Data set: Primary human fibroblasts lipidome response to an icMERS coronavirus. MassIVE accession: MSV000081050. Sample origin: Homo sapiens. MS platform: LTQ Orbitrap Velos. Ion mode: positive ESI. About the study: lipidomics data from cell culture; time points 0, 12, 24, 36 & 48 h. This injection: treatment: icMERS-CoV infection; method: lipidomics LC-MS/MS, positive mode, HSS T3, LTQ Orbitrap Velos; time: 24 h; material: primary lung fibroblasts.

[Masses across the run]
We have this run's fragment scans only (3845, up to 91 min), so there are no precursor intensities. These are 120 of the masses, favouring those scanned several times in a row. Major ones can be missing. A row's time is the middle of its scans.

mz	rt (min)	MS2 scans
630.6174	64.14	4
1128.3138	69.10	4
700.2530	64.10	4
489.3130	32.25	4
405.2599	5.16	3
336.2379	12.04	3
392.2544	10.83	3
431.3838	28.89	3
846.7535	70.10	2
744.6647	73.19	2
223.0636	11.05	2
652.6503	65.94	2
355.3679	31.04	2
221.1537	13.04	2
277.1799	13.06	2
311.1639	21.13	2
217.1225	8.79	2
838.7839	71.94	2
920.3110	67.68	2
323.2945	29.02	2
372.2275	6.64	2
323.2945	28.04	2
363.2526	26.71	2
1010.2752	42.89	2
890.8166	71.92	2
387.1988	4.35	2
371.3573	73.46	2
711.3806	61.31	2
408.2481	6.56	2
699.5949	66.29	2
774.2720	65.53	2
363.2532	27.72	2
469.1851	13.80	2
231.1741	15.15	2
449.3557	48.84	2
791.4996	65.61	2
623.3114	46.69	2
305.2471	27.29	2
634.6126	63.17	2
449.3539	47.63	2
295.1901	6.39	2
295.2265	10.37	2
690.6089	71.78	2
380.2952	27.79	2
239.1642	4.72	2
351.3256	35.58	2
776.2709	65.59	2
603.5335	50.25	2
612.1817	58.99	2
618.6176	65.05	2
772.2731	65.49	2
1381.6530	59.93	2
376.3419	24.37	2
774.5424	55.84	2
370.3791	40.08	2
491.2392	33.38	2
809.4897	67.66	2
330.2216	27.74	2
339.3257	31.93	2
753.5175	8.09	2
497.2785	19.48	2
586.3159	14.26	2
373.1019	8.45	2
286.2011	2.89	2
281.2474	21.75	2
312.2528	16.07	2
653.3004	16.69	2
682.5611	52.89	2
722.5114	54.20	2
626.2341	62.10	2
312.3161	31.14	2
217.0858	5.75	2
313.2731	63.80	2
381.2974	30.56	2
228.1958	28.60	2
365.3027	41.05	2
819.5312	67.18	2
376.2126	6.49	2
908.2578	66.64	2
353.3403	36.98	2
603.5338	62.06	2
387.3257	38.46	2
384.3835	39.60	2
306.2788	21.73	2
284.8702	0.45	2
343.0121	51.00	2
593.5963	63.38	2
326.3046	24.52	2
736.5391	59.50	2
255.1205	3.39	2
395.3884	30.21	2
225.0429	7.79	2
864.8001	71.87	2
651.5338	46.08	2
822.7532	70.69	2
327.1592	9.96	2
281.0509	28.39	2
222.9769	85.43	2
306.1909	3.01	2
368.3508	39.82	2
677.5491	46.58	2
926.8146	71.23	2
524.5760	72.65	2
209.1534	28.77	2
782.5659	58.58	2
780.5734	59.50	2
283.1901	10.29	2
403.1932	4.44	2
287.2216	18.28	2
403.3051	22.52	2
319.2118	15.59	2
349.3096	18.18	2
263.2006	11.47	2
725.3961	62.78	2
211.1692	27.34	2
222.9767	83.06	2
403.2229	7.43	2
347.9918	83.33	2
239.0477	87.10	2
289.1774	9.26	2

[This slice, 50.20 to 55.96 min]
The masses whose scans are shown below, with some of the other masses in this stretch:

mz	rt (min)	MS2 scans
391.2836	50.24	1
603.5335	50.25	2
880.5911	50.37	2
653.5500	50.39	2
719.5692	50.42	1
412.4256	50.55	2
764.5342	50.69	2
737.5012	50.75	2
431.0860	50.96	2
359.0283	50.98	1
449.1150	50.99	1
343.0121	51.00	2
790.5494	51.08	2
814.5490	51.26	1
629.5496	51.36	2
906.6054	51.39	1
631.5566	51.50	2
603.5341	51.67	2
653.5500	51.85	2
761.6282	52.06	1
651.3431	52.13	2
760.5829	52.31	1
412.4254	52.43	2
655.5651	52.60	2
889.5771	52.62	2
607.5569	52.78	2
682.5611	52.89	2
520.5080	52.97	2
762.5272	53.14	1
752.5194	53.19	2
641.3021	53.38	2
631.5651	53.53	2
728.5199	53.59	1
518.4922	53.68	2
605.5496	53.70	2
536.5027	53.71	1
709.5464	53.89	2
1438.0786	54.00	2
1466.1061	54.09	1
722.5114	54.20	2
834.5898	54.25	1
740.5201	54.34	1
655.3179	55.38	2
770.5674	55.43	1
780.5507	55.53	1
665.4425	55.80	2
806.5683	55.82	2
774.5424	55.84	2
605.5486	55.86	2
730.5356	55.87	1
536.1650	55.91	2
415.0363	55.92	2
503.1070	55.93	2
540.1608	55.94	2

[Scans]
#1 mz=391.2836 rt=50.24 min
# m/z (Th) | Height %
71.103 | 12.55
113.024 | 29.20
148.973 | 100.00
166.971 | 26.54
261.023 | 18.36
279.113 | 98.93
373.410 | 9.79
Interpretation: Ion formula probably C24H39O4+. This scan alone may not settle the call. Much of the strong signal is not assigned to this ion.

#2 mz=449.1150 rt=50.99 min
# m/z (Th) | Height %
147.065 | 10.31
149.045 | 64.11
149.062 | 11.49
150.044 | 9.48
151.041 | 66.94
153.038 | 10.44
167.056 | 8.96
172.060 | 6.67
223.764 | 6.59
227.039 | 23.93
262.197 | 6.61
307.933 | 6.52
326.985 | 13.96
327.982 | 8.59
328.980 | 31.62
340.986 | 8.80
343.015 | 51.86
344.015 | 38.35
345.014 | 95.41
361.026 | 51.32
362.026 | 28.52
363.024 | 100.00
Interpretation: Fragments with one fitting formula: 149.045 C5H9O5+.

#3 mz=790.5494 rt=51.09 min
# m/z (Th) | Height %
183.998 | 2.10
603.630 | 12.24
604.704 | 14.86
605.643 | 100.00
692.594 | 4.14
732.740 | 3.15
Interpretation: Ion formula probably C42H79NO10P+. What was isolated is the M+2 isotope of that ion.

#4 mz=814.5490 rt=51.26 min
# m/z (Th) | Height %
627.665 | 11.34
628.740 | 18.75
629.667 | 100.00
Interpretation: Ion formula probably C44H79NO10P+. What was isolated is the M+2 isotope of that ion.

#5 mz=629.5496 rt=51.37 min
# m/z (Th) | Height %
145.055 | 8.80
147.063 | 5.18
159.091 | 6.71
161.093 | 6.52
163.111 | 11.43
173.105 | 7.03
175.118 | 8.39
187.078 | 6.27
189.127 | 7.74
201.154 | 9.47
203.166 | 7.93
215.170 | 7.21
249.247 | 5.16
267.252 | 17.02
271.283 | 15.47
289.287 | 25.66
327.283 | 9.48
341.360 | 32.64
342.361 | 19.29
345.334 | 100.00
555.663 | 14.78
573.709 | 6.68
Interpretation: Ion formula probably C41H73O4+.

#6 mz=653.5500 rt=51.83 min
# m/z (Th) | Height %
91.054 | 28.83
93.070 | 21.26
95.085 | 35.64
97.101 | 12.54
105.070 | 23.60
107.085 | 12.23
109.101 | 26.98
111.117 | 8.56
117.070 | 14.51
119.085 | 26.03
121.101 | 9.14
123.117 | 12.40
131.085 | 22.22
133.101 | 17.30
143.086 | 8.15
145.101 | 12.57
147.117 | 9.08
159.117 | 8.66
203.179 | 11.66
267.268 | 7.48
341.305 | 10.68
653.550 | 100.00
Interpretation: Ion formula C43H73O4+; adduct and structure open. Likely class: Glycerolipids.
Annotated peaks: 653.550 = C43H73O4+ (precursor); 341.305 = C21H41O3+; 267.268 = C18H35O+; 203.179 = C15H23+; 159.117 = C12H15+; 147.117 = C11H15+; 145.101 = C11H13+; 143.086 = C11H11+; 133.101 = C10H13+; 131.085 = C10H11+; 123.117 = C9H15+; 121.101 = C9H13+; 119.085 = C9H11+; 117.070 = C9H9+; 111.117 = C8H15+; 109.101 = C8H13+; 107.085 = C8H11+; 105.070 = C8H9+; 97.101 = C7H13+; 95.085 = C7H11+; 93.070 = C7H9+; 91.054 = C7H7+

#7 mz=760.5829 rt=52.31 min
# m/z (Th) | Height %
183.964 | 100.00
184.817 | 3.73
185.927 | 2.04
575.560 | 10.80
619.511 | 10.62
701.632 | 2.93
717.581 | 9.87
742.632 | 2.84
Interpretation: Likely the lipid PC 34:1 (C42H82NO8P, [M+H]+).
Annotated peaks: 717.581 = C41H82O7P+ loss of HNCO; 183.964 = C2H3NO7P+

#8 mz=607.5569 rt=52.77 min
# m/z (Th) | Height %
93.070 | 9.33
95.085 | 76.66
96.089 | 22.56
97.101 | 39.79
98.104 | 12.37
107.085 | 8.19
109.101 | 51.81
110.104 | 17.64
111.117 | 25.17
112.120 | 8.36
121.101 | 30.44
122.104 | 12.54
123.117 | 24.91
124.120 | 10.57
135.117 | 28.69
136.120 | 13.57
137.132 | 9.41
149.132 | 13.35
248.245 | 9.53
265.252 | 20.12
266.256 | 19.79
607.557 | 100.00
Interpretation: Fragments with one fitting formula: 149.132 C11H17+, 137.132 C10H17+, 135.117 C10H15+, 123.117 C9H15+, 121.101 C9H13+, 111.117 C8H15+, 109.101 C8H13+, 107.085 C8H11+, 97.101 C7H13+, 95.085 C7H11+, 93.070 C7H9+. Tentative formulas, best first: C41H71N2O+ 0.11.

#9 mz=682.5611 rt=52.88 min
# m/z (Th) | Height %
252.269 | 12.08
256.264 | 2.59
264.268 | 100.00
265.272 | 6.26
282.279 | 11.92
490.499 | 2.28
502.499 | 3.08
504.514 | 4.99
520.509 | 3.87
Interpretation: Ion C40H76NO7+, likely [M+H-H2O]+ of C40H77NO8; structure open. Likely class: Sphingolipids.
Annotated peaks: 504.514 = C34H66NO+; 282.279 = C18H36NO+; 264.268 = C18H34N+; 252.269 = C17H34N+

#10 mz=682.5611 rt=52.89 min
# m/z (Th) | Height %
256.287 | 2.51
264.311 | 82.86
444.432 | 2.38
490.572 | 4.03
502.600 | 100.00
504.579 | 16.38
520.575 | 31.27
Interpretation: Reads as inorganic or metal-containing ion.

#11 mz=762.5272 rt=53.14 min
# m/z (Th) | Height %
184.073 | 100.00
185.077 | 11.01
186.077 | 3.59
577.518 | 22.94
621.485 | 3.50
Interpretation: Ion C40H77NO10P+, likely [M+H]+ of C40H76NO10P; structure open. Likely class: Glycerophospholipids.
Annotated peaks: 577.518 = C37H69O4+; 184.073 = C5H15NO4P+

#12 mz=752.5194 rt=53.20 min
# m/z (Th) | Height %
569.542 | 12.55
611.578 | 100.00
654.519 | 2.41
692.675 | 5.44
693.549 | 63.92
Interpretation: Ion formula probably C40H76NNaO8P+. This ion alone may not settle the call. Much of the strong signal is not assigned to this ion.

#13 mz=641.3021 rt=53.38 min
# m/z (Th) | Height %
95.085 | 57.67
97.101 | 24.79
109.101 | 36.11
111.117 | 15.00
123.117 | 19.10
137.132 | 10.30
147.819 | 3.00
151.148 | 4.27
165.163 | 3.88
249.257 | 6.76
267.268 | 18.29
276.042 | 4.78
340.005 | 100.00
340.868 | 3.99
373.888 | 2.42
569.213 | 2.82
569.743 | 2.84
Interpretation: Fragments with one fitting formula: 137.132 C10H17+, 123.117 C9H15+, 111.117 C8H15+, 109.101 C8H13+, 97.101 C7H13+, 95.085 C7H11+.

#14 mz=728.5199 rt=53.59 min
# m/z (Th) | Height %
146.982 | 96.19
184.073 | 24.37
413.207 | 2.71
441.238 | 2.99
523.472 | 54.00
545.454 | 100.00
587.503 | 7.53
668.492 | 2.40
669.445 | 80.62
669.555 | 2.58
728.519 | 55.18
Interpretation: Ion formula C38H76NNaO8P+; adduct and structure open. Likely class: Glycerophospholipids.
Annotated peaks: 728.519 = C38H76NNaO8P+ (precursor); 669.445 = C35H67NaO8P+ loss of C3H9N; 523.472 = C33H63O4+; 146.982 = C2H5NaO4P+

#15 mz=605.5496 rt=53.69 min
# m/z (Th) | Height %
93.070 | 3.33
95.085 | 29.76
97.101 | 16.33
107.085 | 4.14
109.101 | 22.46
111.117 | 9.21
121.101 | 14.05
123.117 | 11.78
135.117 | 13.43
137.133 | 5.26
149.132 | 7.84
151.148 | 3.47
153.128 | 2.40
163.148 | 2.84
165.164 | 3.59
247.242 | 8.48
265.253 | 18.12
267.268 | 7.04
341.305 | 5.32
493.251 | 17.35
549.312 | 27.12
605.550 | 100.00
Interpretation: Ion formula probably C39H73O4+.
Annotated peaks: 605.550 = C39H73O4+ (precursor); 341.305 = C21H41O3+; 267.268 = C18H35O+; 265.253 = C18H33O+; 247.242 = C18H31+; 165.164 = C12H21+; 163.148 = C12H19+; 153.128 = C10H17O+; 151.148 = C11H19+; 149.132 = C11H17+; 137.133 = C10H17+; 135.117 = C10H15+; 123.117 = C9H15+; 121.101 = C9H13+; 111.117 = C8H15+; 109.101 = C8H13+; 107.085 = C8H11+; 97.101 = C7H13+; 95.085 = C7H11+; 93.070 = C7H9+

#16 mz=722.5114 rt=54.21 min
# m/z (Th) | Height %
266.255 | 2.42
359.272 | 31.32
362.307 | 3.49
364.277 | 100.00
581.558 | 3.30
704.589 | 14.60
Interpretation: Ion formula C41H73NO7P+; adduct and structure open. Likely class: Glycerophospholipids. This scan alone may not settle the call.

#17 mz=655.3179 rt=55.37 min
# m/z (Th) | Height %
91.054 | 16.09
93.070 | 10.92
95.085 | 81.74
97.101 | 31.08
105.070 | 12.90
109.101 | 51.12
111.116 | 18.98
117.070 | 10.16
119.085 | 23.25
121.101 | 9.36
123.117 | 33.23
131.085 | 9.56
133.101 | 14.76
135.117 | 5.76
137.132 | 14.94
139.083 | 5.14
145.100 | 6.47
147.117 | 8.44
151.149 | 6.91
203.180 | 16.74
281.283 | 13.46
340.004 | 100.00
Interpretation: Fragments with one fitting formula: 151.149 C11H19+, 147.117 C11H15+, 137.132 C10H17+, 135.117 C10H15+, 133.101 C10H13+, 131.085 C10H11+, 123.117 C9H15+, 121.101 C9H13+, 119.085 C9H11+, 117.070 C9H9+, 111.116 C8H15+, 109.101 C8H13+, 105.070 C8H9+, 97.101 C7H13+, 95.085 C7H11+, 93.070 C7H9+, 91.054 C7H7+. Possible markers: 91.054 (benzyl or tropylium).

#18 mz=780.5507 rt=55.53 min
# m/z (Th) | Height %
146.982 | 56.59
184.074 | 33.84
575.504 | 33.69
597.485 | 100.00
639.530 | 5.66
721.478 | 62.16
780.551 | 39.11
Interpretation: Ion formula C42H80NNaO8P+; adduct and structure open.
Annotated peaks: 780.551 = C42H80NNaO8P+ (precursor); 721.478 = C39H71NaO8P+ loss of C3H9N; 639.530 = C40H72NaO4+; 575.504 = C37H67O4+; 146.982 = C2H5NaO4P+

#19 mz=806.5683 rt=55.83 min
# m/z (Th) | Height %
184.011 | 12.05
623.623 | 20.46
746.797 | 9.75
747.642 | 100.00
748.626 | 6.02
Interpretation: Ion formula probably C46H81NO8P+. Much of the strong signal is not assigned to this ion.

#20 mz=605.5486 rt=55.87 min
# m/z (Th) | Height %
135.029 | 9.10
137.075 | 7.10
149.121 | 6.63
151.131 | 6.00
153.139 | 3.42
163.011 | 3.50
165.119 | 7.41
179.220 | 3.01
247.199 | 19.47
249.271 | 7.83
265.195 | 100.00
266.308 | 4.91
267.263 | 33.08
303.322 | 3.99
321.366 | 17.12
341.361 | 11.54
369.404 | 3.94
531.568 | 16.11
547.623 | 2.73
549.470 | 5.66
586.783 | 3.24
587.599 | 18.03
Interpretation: Ion formula C39H73O4+; adduct and structure open. This scan alone may not settle the call.

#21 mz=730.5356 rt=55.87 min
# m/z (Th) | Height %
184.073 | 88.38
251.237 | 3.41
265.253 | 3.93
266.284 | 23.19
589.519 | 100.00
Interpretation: Ion formula C40H77NO8P+; adduct and structure open. Likely class: Glycerophospholipids.
Annotated peaks: 589.519 = C38H69O4+; 266.284 = C18H36N+; 184.073 = C5H15NO4P+

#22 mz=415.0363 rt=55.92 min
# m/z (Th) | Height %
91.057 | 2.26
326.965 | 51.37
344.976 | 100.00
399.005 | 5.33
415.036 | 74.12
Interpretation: Reads as inorganic or metal-containing ion.

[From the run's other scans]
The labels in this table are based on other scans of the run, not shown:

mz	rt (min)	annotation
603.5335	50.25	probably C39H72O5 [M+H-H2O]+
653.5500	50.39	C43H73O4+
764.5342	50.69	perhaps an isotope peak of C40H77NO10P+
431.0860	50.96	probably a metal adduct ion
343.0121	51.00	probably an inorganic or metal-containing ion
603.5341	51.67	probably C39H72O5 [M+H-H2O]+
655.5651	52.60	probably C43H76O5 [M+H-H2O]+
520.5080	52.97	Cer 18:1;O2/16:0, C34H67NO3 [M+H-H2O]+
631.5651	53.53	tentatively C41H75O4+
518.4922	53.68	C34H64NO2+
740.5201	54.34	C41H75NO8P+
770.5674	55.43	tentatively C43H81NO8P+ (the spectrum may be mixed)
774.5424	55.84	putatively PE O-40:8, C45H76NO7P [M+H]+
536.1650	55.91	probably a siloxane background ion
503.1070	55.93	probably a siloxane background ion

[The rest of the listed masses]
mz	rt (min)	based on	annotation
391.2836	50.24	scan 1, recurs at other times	tentatively C24H39O4+ (the spectrum may be mixed) (perhaps background, or a peak's tail)
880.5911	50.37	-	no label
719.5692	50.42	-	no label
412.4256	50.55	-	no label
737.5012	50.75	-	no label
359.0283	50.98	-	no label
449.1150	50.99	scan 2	no label
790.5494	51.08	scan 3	perhaps an isotope peak of C42H79NO10P+
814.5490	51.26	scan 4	perhaps an isotope peak of C44H79NO10P+
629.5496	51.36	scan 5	tentatively C41H73O4+
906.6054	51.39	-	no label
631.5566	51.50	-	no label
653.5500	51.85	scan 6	C43H73O4+
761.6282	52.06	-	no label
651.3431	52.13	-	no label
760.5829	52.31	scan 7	likely PC 34:1, C42H82NO8P [M+H]+
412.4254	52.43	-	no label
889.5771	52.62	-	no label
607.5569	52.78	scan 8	no label
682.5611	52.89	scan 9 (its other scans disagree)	probably C40H77NO8 [M+H-H2O]+
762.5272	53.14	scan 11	probably C40H76NO10P [M+H]+
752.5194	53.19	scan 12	tentatively C40H76NNaO8P+ (the spectrum may be mixed)
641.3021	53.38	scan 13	no label
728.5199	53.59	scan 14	C38H76NNaO8P+
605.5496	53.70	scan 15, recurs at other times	tentatively C39H73O4+ (perhaps background, or a peak's tail)
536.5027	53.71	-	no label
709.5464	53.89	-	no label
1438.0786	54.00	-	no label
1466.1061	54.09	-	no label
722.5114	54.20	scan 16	probably C41H73NO7P+
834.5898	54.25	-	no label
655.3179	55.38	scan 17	no label
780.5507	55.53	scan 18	C42H80NNaO8P+
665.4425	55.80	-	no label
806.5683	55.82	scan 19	tentatively C46H81NO8P+ (the spectrum may be mixed)
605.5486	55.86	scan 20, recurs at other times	probably C39H73O4+ (perhaps background, or a peak's tail)
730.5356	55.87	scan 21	C40H77NO8P+
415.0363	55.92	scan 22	probably an inorganic or metal-containing ion
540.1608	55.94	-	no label